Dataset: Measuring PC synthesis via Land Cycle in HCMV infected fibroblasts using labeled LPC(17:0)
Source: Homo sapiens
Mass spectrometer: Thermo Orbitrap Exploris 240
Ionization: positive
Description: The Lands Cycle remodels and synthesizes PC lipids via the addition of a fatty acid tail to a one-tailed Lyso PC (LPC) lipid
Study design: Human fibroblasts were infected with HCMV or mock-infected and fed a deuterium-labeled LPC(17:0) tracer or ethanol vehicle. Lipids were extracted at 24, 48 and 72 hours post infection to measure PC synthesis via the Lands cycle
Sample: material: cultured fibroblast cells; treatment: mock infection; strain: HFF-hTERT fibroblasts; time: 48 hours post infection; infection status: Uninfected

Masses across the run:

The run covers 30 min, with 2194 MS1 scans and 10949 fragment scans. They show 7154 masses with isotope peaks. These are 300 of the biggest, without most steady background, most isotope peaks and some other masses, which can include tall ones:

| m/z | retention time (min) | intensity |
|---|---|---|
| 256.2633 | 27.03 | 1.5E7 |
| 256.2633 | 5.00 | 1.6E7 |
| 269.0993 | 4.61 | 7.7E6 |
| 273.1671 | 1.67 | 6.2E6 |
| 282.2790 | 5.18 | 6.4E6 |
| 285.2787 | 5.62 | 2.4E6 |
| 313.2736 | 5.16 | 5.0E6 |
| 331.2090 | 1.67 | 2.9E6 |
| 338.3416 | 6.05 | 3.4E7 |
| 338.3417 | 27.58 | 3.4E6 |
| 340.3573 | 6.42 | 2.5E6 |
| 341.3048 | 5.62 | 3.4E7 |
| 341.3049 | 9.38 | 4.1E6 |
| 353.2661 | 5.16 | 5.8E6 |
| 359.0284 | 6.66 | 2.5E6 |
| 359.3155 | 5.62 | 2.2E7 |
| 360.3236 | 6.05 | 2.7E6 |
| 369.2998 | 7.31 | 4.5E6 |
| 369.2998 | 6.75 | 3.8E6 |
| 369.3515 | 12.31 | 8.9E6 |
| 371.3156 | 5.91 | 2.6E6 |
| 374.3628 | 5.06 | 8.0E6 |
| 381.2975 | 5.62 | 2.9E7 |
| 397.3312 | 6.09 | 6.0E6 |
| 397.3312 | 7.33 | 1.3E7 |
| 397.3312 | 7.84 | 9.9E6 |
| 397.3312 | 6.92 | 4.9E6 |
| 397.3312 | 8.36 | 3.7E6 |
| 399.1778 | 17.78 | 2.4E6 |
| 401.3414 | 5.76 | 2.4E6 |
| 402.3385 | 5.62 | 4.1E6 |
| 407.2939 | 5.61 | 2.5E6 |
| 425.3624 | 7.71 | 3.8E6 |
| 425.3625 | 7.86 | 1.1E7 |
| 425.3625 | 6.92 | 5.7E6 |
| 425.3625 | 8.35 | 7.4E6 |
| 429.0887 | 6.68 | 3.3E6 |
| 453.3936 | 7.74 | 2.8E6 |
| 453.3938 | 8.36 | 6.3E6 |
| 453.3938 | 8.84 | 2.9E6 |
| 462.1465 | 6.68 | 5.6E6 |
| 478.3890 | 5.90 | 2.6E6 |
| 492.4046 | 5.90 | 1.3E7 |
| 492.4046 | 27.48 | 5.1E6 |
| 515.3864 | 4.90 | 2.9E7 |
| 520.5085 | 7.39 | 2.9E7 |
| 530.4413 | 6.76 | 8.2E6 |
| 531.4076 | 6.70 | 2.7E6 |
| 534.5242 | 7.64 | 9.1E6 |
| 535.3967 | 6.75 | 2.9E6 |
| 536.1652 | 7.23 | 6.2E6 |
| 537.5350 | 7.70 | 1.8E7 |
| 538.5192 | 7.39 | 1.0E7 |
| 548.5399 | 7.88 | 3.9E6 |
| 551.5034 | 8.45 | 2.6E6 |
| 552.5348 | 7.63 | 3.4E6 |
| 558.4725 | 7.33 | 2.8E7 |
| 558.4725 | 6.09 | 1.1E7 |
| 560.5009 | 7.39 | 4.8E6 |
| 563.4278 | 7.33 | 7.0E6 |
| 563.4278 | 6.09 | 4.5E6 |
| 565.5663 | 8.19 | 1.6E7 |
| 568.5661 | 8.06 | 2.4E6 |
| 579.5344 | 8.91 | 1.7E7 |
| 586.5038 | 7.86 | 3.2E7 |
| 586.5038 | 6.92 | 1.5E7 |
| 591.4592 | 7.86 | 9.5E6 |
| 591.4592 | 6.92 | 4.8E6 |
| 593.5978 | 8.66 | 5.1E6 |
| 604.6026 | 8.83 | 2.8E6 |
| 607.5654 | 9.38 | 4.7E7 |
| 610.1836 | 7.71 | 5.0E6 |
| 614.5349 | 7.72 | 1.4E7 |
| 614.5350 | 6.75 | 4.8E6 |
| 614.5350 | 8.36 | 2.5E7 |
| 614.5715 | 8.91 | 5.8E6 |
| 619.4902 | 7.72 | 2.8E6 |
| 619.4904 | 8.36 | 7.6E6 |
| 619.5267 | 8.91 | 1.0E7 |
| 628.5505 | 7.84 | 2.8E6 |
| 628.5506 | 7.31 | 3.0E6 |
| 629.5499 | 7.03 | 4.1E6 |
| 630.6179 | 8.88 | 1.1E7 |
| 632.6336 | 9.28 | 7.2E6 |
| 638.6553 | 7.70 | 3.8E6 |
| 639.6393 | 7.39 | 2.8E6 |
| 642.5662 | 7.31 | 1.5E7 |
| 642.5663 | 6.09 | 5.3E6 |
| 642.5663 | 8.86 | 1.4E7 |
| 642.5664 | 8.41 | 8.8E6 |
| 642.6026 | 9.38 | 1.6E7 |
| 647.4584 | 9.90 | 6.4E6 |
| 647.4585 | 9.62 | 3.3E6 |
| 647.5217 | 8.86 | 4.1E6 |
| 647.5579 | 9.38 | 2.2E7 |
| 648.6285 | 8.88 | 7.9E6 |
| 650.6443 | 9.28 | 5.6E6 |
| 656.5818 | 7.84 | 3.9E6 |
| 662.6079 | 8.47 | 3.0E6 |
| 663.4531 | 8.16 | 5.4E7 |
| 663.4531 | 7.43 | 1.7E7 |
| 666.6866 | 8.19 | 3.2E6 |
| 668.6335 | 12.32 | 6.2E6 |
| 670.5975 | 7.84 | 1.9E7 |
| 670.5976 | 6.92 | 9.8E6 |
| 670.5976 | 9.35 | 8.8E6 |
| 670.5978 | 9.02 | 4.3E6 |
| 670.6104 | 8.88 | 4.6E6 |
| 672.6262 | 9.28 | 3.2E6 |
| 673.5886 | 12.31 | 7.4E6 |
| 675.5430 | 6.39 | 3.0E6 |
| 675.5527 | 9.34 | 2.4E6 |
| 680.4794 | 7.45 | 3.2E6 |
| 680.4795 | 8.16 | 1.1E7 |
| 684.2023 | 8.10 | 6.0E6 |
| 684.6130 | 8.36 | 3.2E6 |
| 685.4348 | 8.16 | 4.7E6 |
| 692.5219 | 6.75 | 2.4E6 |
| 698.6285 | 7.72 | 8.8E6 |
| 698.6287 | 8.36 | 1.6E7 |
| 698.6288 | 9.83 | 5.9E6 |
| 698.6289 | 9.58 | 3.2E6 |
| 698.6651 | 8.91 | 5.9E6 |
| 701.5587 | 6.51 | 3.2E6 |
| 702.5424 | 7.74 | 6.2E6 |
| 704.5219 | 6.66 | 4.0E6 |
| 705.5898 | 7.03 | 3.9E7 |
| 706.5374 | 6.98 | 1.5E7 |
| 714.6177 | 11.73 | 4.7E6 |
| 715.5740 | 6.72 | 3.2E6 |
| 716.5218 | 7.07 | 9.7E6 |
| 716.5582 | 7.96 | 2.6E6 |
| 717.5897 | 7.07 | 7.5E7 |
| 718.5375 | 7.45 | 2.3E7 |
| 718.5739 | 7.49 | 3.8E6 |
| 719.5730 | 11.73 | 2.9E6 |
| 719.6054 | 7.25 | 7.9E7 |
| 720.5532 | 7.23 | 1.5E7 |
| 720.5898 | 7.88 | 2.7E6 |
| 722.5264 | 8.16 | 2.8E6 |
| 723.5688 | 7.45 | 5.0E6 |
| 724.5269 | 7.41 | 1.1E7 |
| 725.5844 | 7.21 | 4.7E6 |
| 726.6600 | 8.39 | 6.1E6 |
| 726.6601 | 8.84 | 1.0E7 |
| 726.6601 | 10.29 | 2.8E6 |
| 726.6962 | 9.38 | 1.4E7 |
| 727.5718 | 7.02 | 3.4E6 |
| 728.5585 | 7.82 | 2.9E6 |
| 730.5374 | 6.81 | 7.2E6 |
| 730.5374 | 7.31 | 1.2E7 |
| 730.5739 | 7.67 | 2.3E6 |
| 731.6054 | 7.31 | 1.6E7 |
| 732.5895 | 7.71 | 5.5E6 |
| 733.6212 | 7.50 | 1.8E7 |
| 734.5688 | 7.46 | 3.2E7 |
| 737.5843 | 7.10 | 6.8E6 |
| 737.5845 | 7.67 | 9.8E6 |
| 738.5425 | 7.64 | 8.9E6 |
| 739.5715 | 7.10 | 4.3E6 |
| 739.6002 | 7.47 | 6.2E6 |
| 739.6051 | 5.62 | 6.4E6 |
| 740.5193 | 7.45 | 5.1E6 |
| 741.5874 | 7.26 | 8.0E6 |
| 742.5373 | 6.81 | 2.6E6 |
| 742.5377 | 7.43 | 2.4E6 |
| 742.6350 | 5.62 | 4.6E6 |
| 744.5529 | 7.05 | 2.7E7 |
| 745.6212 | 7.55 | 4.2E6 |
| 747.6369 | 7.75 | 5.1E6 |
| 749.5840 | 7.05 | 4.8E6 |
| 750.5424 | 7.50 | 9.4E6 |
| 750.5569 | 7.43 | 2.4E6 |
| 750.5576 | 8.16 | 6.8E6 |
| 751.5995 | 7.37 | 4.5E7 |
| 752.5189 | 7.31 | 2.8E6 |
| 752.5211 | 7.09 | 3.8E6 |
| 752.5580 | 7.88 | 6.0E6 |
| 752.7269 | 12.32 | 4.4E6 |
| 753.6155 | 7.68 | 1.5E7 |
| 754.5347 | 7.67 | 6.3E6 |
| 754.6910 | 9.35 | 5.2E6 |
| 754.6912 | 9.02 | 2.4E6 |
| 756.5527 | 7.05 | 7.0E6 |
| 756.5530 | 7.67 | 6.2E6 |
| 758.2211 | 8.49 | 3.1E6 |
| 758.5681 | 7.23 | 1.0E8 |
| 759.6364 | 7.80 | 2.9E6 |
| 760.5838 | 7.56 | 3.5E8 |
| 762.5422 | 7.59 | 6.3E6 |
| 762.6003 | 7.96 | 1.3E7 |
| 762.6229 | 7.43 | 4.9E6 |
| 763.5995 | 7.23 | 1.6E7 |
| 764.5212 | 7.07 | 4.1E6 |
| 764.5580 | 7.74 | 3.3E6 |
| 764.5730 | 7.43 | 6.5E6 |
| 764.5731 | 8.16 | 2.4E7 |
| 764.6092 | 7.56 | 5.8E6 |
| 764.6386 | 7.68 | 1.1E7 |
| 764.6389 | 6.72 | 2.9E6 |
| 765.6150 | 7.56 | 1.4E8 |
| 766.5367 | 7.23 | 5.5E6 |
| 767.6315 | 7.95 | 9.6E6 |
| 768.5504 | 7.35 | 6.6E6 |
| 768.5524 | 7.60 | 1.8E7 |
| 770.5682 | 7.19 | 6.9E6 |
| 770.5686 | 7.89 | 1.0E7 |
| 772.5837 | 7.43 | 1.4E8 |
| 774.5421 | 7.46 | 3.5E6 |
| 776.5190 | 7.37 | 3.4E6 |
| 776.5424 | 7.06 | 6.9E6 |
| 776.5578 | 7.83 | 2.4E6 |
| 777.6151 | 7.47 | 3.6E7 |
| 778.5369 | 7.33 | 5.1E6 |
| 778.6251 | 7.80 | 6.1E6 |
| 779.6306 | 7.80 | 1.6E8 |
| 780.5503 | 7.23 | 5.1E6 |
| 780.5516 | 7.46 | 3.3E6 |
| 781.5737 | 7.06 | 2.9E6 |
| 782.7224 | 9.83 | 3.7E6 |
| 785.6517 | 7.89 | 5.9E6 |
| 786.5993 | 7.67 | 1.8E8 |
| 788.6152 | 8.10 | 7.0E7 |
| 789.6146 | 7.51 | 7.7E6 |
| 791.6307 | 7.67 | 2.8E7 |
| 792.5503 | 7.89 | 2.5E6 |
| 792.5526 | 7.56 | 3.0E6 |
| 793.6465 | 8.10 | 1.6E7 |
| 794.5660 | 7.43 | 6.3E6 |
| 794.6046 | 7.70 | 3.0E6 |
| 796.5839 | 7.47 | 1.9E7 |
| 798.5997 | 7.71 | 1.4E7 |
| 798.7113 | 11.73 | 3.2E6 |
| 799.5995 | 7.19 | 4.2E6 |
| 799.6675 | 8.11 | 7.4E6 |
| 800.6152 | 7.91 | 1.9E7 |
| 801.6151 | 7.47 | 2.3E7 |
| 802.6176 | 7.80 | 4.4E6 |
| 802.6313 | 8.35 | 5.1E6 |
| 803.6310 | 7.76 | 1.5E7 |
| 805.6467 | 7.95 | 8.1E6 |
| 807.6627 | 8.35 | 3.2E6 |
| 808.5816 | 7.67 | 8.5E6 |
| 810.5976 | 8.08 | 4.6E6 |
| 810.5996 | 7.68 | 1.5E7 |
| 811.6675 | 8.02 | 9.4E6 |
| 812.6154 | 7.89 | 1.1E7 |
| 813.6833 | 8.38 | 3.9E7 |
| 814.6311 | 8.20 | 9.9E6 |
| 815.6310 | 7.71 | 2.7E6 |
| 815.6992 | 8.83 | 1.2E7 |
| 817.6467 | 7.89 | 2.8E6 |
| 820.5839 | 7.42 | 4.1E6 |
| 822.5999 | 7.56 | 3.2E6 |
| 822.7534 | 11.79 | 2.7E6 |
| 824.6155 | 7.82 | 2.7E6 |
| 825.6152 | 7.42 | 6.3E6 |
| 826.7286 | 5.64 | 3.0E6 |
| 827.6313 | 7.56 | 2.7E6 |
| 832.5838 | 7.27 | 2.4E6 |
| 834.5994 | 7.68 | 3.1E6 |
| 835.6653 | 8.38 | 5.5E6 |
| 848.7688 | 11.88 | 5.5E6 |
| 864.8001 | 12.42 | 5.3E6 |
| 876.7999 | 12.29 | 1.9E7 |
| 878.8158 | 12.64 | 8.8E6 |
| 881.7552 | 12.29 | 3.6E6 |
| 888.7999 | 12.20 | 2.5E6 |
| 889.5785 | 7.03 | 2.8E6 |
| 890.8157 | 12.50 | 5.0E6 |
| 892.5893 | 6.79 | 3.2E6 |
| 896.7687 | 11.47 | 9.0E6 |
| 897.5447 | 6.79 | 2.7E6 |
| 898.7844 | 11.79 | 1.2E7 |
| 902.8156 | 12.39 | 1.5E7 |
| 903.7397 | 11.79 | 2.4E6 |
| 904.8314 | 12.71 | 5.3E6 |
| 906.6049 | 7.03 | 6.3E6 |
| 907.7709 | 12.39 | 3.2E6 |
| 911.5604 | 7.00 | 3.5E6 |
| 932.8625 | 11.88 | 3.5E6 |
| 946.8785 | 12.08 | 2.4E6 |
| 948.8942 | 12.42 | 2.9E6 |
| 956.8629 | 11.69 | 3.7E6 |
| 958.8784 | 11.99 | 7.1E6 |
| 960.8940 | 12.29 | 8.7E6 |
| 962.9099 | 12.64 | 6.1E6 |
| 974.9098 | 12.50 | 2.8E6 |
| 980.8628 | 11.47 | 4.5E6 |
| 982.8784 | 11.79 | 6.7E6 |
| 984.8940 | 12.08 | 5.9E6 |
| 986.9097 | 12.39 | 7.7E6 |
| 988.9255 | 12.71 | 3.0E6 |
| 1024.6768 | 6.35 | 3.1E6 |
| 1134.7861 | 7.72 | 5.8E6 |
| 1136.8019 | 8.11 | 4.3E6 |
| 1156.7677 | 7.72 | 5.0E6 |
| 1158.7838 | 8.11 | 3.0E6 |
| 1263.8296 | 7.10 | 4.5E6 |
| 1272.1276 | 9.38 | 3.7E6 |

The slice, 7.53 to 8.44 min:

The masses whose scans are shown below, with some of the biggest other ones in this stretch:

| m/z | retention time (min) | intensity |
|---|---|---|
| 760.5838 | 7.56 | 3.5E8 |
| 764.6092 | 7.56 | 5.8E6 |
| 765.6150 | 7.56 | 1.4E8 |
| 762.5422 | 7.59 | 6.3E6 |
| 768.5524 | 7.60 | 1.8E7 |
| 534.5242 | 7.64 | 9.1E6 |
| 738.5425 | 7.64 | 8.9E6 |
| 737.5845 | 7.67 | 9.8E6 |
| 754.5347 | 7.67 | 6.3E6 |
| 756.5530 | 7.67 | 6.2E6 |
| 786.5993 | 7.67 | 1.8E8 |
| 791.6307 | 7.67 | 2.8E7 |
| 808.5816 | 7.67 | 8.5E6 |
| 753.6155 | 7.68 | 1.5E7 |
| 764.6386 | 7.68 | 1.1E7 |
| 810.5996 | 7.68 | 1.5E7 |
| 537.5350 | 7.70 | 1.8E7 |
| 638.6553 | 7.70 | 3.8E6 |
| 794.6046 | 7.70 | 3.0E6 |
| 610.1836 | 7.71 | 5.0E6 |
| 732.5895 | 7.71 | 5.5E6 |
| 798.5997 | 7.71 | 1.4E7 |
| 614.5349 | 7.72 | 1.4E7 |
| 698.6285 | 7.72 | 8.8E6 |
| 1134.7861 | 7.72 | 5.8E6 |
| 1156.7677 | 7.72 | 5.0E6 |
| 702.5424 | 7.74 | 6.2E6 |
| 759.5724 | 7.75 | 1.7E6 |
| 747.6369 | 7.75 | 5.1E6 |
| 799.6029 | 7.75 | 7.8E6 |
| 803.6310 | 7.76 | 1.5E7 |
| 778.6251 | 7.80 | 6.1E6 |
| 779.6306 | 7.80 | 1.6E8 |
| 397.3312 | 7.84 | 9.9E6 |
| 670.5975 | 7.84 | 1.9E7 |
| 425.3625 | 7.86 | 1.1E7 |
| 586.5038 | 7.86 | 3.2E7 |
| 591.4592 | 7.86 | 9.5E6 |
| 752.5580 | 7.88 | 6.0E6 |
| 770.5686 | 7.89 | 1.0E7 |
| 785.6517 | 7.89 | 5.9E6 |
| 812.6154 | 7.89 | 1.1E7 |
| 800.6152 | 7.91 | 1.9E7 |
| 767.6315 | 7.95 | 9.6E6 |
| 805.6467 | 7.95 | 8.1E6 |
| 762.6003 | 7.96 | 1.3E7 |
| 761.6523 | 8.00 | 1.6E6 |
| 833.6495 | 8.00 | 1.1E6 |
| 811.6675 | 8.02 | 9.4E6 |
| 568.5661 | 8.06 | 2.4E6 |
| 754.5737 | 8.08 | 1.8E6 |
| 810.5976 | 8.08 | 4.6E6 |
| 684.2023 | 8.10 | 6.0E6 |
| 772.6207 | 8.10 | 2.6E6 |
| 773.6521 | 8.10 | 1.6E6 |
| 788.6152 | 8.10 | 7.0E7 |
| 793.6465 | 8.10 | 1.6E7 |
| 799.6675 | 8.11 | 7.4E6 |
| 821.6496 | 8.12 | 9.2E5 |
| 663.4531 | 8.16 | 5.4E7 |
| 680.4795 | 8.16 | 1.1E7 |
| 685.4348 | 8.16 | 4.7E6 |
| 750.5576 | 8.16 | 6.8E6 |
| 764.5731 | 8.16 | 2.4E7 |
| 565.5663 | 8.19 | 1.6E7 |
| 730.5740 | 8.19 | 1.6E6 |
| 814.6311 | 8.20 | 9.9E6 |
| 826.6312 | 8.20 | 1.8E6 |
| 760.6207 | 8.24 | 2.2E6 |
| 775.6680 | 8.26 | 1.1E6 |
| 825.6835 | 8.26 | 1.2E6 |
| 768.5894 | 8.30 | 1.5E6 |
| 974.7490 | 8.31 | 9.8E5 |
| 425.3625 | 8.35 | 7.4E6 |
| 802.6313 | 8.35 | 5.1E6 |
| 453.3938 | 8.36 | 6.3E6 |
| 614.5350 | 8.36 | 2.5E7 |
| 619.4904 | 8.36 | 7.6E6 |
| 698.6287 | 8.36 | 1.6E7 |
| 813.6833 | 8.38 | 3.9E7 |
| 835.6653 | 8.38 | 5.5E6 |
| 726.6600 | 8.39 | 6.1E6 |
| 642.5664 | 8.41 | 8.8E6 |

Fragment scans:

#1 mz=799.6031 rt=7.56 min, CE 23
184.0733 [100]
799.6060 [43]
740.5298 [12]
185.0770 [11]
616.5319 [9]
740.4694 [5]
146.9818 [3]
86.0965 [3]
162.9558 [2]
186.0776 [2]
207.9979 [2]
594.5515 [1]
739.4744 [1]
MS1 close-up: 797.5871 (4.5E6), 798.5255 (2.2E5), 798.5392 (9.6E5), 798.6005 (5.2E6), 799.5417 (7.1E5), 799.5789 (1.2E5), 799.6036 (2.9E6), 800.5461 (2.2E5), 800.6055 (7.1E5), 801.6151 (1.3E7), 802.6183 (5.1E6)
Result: Ion formula probably C45H85NO8P+.

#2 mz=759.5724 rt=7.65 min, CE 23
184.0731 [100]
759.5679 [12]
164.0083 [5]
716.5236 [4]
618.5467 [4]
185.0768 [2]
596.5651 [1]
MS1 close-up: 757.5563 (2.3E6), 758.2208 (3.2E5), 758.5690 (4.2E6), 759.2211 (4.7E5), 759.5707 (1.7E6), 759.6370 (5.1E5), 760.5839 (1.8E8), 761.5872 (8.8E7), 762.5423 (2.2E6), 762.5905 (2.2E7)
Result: Lipid PC 34:2 (C42H80NO8P, [M+H]+); chains and positions are not fixed. The selected precursor is its M+1 isotope peak.

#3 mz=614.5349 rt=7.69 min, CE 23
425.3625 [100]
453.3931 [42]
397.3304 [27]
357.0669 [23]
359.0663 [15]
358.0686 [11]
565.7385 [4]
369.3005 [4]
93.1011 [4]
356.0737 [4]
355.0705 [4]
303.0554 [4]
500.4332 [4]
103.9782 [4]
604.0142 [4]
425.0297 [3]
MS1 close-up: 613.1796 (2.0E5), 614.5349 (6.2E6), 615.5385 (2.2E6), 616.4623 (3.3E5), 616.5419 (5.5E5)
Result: C36H72NO6+; most likely C36H68O6 as [M+NH4]+. No structure assigned. This scan alone may not settle the call.
Assigned peaks: 369.3005 C22H41O4+ | 397.3304 C24H45O4+ | 425.3625 C26H49O4+ | 453.3931 C28H53O4+

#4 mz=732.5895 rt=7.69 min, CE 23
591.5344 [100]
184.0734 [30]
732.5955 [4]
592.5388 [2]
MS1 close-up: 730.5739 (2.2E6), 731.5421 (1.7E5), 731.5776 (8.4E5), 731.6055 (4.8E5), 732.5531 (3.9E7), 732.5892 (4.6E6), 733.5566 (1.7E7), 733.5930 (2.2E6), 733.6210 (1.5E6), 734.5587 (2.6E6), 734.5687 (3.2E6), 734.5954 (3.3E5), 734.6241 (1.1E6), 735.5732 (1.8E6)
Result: Likely the lipid PC O-33:1 (C41H82NO7P, [M+H]+). The spectrum may be mixed.
Assigned peaks: 184.0734 C5H15NO4P+ | 591.5344 C38H71O4+ | 732.5955 C41H83NO7P+ precursor

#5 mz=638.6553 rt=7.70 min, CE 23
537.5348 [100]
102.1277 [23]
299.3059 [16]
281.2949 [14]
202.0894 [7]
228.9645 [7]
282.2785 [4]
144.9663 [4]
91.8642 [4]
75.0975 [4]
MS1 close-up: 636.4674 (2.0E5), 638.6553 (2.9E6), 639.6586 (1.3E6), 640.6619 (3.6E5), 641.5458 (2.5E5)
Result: Tentative formulas, best first: C40H84N3O2+ 0.61. Assuming C40H84N3O2+: peaks explained: 537.5348 C34H69N2O2+, 299.3059 C18H39N2O+, 282.2785 C18H36NO+, 281.2949 C18H37N2+, 102.1277 C6H16N+.

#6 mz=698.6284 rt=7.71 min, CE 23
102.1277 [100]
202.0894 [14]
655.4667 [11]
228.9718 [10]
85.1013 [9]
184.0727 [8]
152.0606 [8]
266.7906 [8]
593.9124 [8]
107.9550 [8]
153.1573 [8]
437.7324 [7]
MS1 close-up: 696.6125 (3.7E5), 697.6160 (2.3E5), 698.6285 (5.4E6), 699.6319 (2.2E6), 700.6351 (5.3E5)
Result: Ion formula probably C42H84NO6+.
Assigned peaks: 85.1013 C6H13+ | 102.1277 C6H16N+

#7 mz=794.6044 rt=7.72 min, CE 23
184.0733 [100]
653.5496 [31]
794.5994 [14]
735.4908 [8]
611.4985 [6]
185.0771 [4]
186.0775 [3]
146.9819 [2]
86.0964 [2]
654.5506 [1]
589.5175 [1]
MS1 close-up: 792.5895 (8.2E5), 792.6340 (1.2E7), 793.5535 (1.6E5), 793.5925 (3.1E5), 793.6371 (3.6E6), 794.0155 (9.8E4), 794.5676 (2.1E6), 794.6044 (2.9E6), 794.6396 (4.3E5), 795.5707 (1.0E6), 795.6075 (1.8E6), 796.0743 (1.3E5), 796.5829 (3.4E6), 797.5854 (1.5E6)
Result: ether phosphatidylcholine; PC O-38:5; C46H84NO7P; [M+H]+.
Assigned peaks: 184.0733 C5H15NO4P+ | 794.5994 C46H85NO7P+ precursor

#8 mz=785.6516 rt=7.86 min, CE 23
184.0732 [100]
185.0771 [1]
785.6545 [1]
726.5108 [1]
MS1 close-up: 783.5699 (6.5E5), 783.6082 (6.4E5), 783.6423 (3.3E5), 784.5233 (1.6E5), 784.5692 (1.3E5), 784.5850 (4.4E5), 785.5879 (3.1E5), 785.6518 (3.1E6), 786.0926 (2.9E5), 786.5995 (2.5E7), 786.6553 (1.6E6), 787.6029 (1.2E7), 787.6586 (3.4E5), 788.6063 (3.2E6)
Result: Lipid SM 40:2;O2 (C45H89N2O6P, [M+H]+); chains and positions are not fixed.
Assigned peaks: 184.0732 C5H15NO4P+ | 785.6545 C45H90N2O6P+ precursor

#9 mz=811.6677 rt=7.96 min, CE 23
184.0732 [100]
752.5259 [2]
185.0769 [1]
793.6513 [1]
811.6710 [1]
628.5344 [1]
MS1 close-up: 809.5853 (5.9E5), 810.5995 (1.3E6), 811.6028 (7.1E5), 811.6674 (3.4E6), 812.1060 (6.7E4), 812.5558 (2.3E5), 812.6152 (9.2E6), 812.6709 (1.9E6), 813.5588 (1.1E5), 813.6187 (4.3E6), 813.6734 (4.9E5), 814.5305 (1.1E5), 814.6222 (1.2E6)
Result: SM 42:3;O2, C47H91N2O6P, [M+H]+; sphingomyelin by its class-specific fragments.
Assigned peaks: 184.0732 C5H15NO4P+ | 811.6710 C47H92N2O6P+ precursor

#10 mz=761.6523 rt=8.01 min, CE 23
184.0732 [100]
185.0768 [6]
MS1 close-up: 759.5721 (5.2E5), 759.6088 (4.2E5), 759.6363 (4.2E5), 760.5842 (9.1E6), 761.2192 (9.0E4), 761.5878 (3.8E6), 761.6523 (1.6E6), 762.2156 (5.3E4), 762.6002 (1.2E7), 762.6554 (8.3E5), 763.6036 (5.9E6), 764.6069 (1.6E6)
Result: Lipid SM 38:0;O2 (C43H89N2O6P, [M+H]+); chains and positions are not fixed.
Assigned peaks: 184.0732 C5H15NO4P+

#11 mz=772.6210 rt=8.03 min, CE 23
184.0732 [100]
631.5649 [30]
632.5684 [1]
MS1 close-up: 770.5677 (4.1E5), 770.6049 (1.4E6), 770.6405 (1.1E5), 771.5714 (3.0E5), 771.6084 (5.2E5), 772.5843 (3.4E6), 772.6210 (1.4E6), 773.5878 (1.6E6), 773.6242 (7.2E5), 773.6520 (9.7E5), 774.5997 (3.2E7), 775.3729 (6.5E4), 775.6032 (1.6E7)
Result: Lipid PC O-36:2 (C44H86NO7P, [M+H]+); chains and positions are not fixed.
Assigned peaks: 184.0732 C5H15NO4P+ | 631.5649 C41H75O4+

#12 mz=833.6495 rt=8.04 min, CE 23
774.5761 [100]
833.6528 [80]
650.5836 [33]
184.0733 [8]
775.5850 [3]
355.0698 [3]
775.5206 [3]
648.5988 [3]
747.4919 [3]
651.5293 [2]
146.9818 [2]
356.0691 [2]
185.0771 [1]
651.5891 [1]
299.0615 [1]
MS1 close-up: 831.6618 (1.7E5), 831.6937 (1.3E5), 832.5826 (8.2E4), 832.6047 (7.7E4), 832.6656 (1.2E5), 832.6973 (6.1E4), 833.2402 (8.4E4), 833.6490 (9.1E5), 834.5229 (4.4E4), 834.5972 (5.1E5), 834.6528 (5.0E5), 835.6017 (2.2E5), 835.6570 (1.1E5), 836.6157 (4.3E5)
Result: Appears at about the same time as scan 9, and together they fit one molecule, C47H91N2O6P, as [M+H]+ there and [M+Na]+ here. Lipid SM 42:3;O2 (C47H91N2O6P, [M+Na]+); chains and positions are not fixed.
Assigned peaks: 774.5761 C44H82NNaO6P+ (loss of C3H9N) | 833.6528 C47H91N2NaO6P+ precursor

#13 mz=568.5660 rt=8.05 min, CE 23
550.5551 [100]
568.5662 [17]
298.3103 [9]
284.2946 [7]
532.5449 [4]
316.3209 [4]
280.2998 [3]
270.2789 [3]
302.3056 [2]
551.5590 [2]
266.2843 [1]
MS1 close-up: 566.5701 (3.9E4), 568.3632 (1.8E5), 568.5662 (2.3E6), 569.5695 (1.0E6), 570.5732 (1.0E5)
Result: [M+H]+ of Cer 36:0;O2, C36H73NO3; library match, given at the level the spectrum supports. Sum composition; the individual chains are not resolved.
Assigned peaks: 266.2843 C18H36N+ | 284.2946 C18H38NO+ | 302.3056 C18H40NO2+ | 532.5449 C36H70NO+ (loss of 2 H2O) | 550.5551 C36H72NO2+ (loss of H2O) | 568.5662 C36H74NO3+ precursor

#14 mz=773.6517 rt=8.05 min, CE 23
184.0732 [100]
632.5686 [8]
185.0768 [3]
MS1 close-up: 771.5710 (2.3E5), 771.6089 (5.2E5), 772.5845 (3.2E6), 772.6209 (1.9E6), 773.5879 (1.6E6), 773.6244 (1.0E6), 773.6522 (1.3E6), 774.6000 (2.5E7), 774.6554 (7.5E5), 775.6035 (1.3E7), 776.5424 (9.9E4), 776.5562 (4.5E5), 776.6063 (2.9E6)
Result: Lipid SM 39:1;O2 (C44H89N2O6P, [M+H]+); chains and positions are not fixed.
Assigned peaks: 184.0732 C5H15NO4P+

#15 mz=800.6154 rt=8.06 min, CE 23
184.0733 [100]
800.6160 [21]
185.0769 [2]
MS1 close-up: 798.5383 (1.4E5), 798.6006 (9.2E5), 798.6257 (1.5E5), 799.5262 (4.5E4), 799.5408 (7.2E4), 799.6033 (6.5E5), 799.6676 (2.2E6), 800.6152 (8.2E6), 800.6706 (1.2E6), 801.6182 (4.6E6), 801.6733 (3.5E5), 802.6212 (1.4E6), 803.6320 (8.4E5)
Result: C45H87NO8P+; most likely C45H86NO8P as [M+H]+. No structure assigned.
Assigned peaks: 184.0733 C5H15NO4P+ | 800.6160 C45H87NO8P+ precursor

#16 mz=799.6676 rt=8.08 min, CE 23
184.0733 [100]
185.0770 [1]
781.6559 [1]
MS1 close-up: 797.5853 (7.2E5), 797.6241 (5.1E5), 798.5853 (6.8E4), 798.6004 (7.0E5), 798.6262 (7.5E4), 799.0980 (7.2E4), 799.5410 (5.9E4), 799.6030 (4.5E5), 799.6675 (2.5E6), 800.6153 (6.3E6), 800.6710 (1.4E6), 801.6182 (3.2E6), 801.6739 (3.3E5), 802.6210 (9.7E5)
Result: C46H92N2O6P+; most likely C46H91N2O6P as [M+H]+. No structure assigned. Likely class: Sphingolipids.
Assigned peaks: 184.0733 C5H15NO4P+

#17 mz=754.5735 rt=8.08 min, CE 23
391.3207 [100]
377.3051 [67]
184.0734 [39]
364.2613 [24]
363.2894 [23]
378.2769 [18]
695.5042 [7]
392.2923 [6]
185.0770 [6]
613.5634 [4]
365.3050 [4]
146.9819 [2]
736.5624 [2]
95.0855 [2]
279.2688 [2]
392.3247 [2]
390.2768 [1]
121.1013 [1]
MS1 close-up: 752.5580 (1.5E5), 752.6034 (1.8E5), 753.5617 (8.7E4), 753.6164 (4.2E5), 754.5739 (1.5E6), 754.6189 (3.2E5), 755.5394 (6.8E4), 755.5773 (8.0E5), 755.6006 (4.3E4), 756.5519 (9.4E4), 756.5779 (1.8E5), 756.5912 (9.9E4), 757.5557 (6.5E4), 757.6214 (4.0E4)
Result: Ion formula C43H81NO7P+; adduct and structure open.
Assigned peaks: 184.0734 C5H15NO4P+ | 363.2894 C23H39O3+ | 364.2613 C18H39NO4P+ | 365.3050 C23H41O3+ | 377.3051 C24H41O3+ | 378.2769 C19H41NO4P+ | 391.3207 C25H43O3+ | 392.2923 C20H43NO4P+

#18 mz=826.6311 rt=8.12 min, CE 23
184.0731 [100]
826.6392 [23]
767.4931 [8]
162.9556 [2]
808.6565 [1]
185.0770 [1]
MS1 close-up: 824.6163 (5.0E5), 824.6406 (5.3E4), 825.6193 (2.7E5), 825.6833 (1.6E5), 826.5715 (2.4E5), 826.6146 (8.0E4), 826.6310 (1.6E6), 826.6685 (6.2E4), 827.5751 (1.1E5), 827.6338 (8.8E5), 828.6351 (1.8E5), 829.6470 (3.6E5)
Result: Ion formula C47H89NO8P+; adduct and structure open. Likely class: Glycerophospholipids.
Assigned peaks: 184.0731 C5H15NO4P+ | 826.6392 C47H89NO8P+ precursor

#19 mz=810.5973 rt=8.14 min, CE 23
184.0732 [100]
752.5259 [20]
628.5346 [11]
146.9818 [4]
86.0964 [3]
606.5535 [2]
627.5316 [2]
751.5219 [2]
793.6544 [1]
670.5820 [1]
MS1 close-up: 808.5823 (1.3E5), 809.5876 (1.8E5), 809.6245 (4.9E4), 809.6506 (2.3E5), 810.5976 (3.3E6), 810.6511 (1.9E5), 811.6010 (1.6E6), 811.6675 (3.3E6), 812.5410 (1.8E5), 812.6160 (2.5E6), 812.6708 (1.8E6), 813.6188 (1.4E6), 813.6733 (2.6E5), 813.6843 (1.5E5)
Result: Ion formula C44H86NNaO8P+; adduct and structure open.

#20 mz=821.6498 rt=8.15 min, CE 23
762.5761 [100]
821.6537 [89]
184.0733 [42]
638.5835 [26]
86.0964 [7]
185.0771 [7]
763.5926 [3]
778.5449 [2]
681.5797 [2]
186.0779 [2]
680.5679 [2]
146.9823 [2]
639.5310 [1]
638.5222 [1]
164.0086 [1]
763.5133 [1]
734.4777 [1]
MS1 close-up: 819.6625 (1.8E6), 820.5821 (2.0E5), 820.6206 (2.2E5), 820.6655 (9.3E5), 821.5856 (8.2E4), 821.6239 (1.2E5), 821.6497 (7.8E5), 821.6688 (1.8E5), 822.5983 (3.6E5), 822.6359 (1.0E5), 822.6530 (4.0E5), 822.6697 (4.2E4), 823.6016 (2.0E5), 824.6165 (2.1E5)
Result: Appears at about the same time as scan 16, and together they fit one molecule, C46H91N2O6P, as [M+H]+ there and [M+Na]+ here. The ion is then C46H91N2NaO6P+.
Assigned peaks: 86.0964 C5H12N+ | 638.5835 C41H77NNaO2+ | 762.5761 C43H82NNaO6P+ (loss of C3H9N) | 821.6537 C46H91N2NaO6P+ precursor

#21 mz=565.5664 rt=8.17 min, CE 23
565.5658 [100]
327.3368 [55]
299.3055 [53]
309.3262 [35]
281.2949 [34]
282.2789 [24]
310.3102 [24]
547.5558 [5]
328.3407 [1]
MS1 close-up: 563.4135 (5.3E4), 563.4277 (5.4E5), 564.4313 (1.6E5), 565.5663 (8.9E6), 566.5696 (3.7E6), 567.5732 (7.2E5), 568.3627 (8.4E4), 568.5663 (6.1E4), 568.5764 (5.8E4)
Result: Ion formula C36H73N2O2+; adduct and structure open.
Assigned peaks: 281.2949 C18H37N2+ | 282.2789 C18H36NO+ | 299.3055 C18H39N2O+ | 309.3262 C20H41N2+ | 310.3102 C20H40NO+ | 327.3368 C20H43N2O+ | 547.5558 C36H71N2O+ (loss of H2O) | 565.5658 C36H73N2O2+ precursor

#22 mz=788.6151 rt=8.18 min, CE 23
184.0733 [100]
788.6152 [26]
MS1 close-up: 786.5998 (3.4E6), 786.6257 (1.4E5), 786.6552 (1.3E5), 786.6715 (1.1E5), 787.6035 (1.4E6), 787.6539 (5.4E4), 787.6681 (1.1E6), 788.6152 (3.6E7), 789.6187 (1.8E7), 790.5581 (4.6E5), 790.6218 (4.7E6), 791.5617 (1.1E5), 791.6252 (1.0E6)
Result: Likely the lipid PC 36:1 (C44H86NO8P, [M+H]+). This scan alone may not settle the call.
Assigned peaks: 184.0733 C5H15NO4P+ | 788.6152 C44H87NO8P+ precursor

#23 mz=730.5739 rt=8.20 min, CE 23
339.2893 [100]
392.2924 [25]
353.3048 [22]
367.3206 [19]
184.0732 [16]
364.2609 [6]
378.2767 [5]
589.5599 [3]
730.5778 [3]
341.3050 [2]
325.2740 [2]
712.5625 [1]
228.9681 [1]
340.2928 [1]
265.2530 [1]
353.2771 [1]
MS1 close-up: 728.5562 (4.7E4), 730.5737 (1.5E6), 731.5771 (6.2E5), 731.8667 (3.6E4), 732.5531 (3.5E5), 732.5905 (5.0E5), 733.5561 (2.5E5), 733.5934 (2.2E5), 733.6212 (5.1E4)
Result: Ion formula C41H81NO7P+; adduct and structure open. Likely class: Glycerophospholipids.
Assigned peaks: 184.0732 C5H15NO4P+ | 339.2893 C21H39O3+ | 353.3048 C22H41O3+ | 364.2609 C18H39NO4P+ | 367.3206 C23H43O3+ | 378.2767 C19H41NO4P+ | 392.2924 C20H43NO4P+ | 730.5778 C41H81NO7P+ precursor

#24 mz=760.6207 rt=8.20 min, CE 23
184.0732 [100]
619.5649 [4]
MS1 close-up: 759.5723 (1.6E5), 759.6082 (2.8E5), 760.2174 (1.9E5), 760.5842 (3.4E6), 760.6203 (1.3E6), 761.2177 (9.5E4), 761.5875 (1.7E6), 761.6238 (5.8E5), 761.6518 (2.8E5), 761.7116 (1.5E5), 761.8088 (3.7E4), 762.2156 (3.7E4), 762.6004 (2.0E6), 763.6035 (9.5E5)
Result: Lipid PC O-35:1 (C43H86NO7P, [M+H]+); chains and positions are not fixed.
Assigned peaks: 184.0732 C5H15NO4P+ | 619.5649 C40H75O4+

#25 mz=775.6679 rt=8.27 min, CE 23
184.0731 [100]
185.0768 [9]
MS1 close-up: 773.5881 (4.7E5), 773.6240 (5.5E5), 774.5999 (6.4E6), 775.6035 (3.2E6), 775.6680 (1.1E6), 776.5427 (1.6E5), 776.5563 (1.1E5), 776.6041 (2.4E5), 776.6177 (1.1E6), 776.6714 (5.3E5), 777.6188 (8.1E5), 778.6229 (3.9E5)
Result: C44H92N2O6P+; most likely C44H91N2O6P as [M+H]+. No structure assigned.
Assigned peaks: 184.0731 C5H15NO4P+

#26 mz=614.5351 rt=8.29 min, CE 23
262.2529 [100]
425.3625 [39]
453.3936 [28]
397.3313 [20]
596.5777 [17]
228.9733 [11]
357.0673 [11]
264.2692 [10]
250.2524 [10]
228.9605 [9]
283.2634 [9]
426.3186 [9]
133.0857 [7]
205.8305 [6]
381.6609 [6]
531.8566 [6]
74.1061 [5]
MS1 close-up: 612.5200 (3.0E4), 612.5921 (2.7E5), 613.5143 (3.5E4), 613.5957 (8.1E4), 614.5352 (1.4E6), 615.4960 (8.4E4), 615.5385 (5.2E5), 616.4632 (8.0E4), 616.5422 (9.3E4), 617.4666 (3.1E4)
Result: Ion formula C36H72NO6+; adduct and structure open.
Assigned peaks: 250.2524 C17H32N+ | 262.2529 C18H32N+ | 264.2692 C18H34N+ | 283.2634 C18H35O2+ | 397.3313 C24H45O4+ | 425.3625 C26H49O4+ | 453.3936 C28H53O4+

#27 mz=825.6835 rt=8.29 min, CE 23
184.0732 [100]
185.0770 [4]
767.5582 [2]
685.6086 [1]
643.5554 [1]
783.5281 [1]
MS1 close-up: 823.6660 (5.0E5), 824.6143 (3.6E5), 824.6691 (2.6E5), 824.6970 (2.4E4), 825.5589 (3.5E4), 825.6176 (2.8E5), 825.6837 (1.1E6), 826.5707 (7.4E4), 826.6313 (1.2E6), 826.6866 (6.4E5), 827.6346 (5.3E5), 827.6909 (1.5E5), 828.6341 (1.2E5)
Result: Ion formula C48H94N2O6P+; adduct and structure open.
Assigned peaks: 184.0732 C5H15NO4P+

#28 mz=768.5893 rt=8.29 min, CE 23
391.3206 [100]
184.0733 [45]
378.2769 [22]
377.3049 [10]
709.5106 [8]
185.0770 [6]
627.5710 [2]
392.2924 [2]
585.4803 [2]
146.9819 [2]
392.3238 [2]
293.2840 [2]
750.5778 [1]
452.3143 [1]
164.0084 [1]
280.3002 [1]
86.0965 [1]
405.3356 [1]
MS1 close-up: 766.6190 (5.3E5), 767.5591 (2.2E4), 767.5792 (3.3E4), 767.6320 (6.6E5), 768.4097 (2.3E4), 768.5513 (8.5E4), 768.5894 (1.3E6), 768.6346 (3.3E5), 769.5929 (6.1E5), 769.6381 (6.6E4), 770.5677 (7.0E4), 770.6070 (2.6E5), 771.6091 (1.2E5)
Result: Ion formula C44H83NO7P+; adduct and structure open.
Assigned peaks: 184.0733 C5H15NO4P+ | 377.3049 C24H41O3+ | 378.2769 C19H41NO4P+ | 391.3206 C25H43O3+

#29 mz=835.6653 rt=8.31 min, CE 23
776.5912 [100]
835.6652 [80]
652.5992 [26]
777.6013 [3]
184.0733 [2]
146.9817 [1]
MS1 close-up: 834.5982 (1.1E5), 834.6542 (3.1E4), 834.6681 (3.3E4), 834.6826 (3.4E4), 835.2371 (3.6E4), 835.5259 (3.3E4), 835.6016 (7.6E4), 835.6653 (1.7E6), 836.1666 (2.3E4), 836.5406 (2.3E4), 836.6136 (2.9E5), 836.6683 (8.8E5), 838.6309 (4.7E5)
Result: Lipid SM 42:2;O2 (C47H93N2O6P, [M+Na]+); chains and positions are not fixed.
Assigned peaks: 652.5992 C42H79NNaO2+ | 776.5912 C44H84NNaO6P+ (loss of C3H9N) | 835.6652 C47H93N2NaO6P+ precursor

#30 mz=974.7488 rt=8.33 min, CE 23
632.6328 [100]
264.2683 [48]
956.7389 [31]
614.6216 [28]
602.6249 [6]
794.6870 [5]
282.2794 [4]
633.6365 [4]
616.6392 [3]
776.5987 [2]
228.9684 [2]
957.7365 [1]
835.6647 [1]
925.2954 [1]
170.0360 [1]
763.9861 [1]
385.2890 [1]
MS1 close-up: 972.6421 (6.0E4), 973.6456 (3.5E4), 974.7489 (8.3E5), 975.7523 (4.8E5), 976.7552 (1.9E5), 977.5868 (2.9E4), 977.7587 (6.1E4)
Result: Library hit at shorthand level: Hex2Cer 18:1;O2/24:0 | C54H103NO13 | [M+H]+. Double-bond positions are not determined.
Assigned peaks: 264.2683 C18H34N+ | 282.2794 C18H36NO+ | 602.6249 C41H80NO+ | 614.6216 C42H80NO+ | 632.6328 C42H82NO2+ | 794.6870 C48H92NO7+

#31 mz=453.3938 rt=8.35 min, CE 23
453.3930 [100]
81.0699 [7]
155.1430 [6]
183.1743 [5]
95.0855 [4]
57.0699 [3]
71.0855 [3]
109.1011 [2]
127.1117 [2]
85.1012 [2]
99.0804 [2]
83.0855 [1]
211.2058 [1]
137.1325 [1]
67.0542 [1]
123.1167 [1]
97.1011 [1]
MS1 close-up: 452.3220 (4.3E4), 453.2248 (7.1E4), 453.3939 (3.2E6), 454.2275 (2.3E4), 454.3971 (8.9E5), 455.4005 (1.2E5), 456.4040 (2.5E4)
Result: Appears at about the same time as scan 26, whose fragments include this mass, so it may be a piece broken off in the ion source. From this scan alone: Ion formula C28H53O4+; adduct and structure open.
Assigned peaks: 57.0699 C4H9+ | 67.0542 C5H7+ | 71.0855 C5H11+ | 81.0699 C6H9+ | 83.0855 C6H11+ | 85.1012 C6H13+ | 95.0855 C7H11+ | 97.1011 C7H13+ | 99.0804 C6H11O+ | 109.1011 C8H13+ | 123.1167 C9H15+ | 127.1117 C8H15O+ | 137.1325 C10H17+ | 155.1430 C10H19O+ | 183.1743 C12H23O+ | 211.2058 C14H27O+ | 453.3930 C28H53O4+ precursor

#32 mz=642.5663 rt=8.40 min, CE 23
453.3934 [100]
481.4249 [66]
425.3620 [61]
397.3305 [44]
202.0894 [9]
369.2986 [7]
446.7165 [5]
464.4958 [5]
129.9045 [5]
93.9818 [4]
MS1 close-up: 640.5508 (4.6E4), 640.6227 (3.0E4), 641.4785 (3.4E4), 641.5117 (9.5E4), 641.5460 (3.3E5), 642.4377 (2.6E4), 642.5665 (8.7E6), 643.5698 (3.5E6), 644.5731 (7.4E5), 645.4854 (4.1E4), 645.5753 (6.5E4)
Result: Ion formula probably C38H76NO6+.
Assigned peaks: 369.2986 C22H41O4+ | 397.3305 C24H45O4+ | 425.3620 C26H49O4+ | 453.3934 C28H53O4+ | 481.4249 C30H57O4+

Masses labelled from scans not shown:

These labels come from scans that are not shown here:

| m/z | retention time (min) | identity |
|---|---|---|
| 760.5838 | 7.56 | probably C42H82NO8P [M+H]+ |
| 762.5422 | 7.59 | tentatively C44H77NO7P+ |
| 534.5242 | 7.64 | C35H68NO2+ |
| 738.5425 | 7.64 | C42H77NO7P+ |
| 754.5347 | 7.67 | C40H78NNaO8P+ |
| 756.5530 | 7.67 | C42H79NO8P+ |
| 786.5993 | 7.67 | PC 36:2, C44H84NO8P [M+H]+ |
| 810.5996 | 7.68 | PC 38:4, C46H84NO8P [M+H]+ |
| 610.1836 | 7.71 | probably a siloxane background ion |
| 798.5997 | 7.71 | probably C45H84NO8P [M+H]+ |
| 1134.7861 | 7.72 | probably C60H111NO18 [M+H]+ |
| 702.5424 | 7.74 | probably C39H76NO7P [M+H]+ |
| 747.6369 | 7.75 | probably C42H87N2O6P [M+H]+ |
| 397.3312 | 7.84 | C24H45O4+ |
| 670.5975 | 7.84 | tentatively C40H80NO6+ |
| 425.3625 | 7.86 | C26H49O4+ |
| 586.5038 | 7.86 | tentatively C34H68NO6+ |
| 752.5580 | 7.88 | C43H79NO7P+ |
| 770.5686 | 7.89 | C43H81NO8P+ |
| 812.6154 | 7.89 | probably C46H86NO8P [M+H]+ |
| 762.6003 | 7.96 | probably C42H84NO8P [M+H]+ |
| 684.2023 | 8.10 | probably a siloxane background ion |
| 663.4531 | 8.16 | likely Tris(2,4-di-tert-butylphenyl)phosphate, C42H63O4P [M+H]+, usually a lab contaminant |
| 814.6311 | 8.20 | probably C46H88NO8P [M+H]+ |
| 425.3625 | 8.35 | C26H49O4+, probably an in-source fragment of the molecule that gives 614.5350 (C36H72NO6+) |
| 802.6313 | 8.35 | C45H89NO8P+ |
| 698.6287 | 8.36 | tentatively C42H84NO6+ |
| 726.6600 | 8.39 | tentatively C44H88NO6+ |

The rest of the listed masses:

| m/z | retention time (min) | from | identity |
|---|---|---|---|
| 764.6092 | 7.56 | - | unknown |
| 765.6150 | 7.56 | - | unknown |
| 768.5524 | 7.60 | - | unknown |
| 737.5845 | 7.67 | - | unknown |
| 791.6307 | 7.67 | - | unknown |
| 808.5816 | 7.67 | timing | probably [M+Na]+ of the molecule that gives 786.5993 (PC 36:2) |
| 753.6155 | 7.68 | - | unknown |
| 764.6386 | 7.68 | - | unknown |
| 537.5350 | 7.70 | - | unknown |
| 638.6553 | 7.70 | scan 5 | unknown |
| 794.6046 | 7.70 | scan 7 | PC O-38:5, C46H84NO7P [M+H]+ |
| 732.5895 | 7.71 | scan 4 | likely PC O-33:1, C41H82NO7P [M+H]+ (the spectrum may be mixed) |
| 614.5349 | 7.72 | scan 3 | probably C36H68O6 [M+NH4]+ |
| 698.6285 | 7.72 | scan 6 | tentatively C42H84NO6+ |
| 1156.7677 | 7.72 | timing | probably [M+Na]+ of the molecule that gives 1134.7861 (C60H111NO18) |
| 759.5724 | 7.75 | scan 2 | perhaps an isotope peak of C42H81NO8P+ |
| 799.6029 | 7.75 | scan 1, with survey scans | probably an isotope peak of 798.5997 |
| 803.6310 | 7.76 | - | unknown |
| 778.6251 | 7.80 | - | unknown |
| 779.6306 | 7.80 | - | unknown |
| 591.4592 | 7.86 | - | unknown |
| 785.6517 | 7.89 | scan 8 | SM 40:2;O2, C45H89N2O6P [M+H]+ |
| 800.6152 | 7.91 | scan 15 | probably C45H86NO8P [M+H]+ |
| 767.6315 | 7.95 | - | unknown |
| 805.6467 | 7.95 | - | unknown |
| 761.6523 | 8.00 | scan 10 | SM 38:0;O2, C43H89N2O6P [M+H]+ |
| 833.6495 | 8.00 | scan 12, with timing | probably [M+Na]+ of the molecule that gives 811.6675 (SM 42:3;O2) |
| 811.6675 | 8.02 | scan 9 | SM 42:3;O2, C47H91N2O6P [M+H]+ |
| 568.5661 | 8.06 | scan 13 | putatively Cer 36:0;O2, C36H73NO3 [M+H]+ |
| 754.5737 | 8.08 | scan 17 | C43H81NO7P+ |
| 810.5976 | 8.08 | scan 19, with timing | probably [M+Na]+ of the molecule that gives 788.6152 (likely PC 36:1) |
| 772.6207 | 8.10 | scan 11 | PC O-36:2, C44H86NO7P [M+H]+ |
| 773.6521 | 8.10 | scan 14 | SM 39:1;O2, C44H89N2O6P [M+H]+ |
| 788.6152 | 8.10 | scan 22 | likely PC 36:1, C44H86NO8P [M+H]+ |
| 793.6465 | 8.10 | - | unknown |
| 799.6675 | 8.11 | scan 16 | probably C46H91N2O6P [M+H]+ |
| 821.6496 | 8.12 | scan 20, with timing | probably [M+Na]+ of the molecule that gives 799.6675 (C46H91N2O6P) |
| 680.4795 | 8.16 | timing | probably [M+NH4]+ of the molecule that gives 663.4531 (likely Tris(2,4-di-tert-butylphenyl)phosphate), usually a lab contaminant |
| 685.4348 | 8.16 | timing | probably [M+Na]+ of the molecule that gives 663.4531 (likely Tris(2,4-di-tert-butylphenyl)phosphate), usually a lab contaminant |
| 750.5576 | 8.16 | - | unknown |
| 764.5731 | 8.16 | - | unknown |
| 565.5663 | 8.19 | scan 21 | C36H73N2O2+ |
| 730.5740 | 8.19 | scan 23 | C41H81NO7P+ |
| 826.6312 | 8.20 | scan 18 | C47H89NO8P+ |
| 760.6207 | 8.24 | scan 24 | PC O-35:1, C43H86NO7P [M+H]+ |
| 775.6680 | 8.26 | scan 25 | probably C44H91N2O6P [M+H]+ |
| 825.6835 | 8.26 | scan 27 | C48H94N2O6P+ |
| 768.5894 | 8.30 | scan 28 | C44H83NO7P+ |
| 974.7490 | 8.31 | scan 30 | putatively Hex2Cer 18:1;O2/24:0, C54H103NO13 [M+H]+ |
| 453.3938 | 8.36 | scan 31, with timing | C28H53O4+, probably an in-source fragment of the molecule that gives 614.5350 (C36H72NO6+) |
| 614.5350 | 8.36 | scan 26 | C36H72NO6+ |
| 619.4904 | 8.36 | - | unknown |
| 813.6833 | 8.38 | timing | probably [M+H]+ of the molecule that gives 835.6653 (SM 42:2;O2) |
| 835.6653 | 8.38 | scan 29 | SM 42:2;O2, C47H93N2O6P [M+Na]+ |
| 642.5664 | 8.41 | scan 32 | tentatively C38H76NO6+ |

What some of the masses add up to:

- At 7.67 min, 2 masses probably come from one molecule, PC 36:2 (C44H84NO8P): 786.5993 [M+H]+ and 808.5816 [M+Na]+.
- At 7.72 min, 2 masses probably come from one molecule, C60H111NO18: 1134.7861 [M+H]+ and 1156.7677 [M+Na]+.
- At 8.02 min, 2 masses probably come from one molecule, SM 42:3;O2 (C47H91N2O6P): 811.6675 [M+H]+ and 833.6495 [M+Na]+.
- At 8.10 min, 2 masses probably come from one molecule, likely PC 36:1 (C44H86NO8P): 788.6152 [M+H]+ and 810.5976 [M+Na]+.
- At 8.11 min, 2 masses probably come from one molecule, C46H91N2O6P: 799.6675 [M+H]+ and 821.6496 [M+Na]+.
- At 8.16 min, 3 masses probably come from one molecule, likely Tris(2,4-di-tert-butylphenyl)phosphate (C42H63O4P), usually a lab contaminant: 663.4531 [M+H]+, 685.4348 [M+Na]+ and 680.4795 [M+NH4]+.
- At 8.38 min, 2 masses probably come from one molecule, SM 42:2;O2 (C47H93N2O6P): 835.6653 [M+Na]+ and 813.6833 [M+H]+.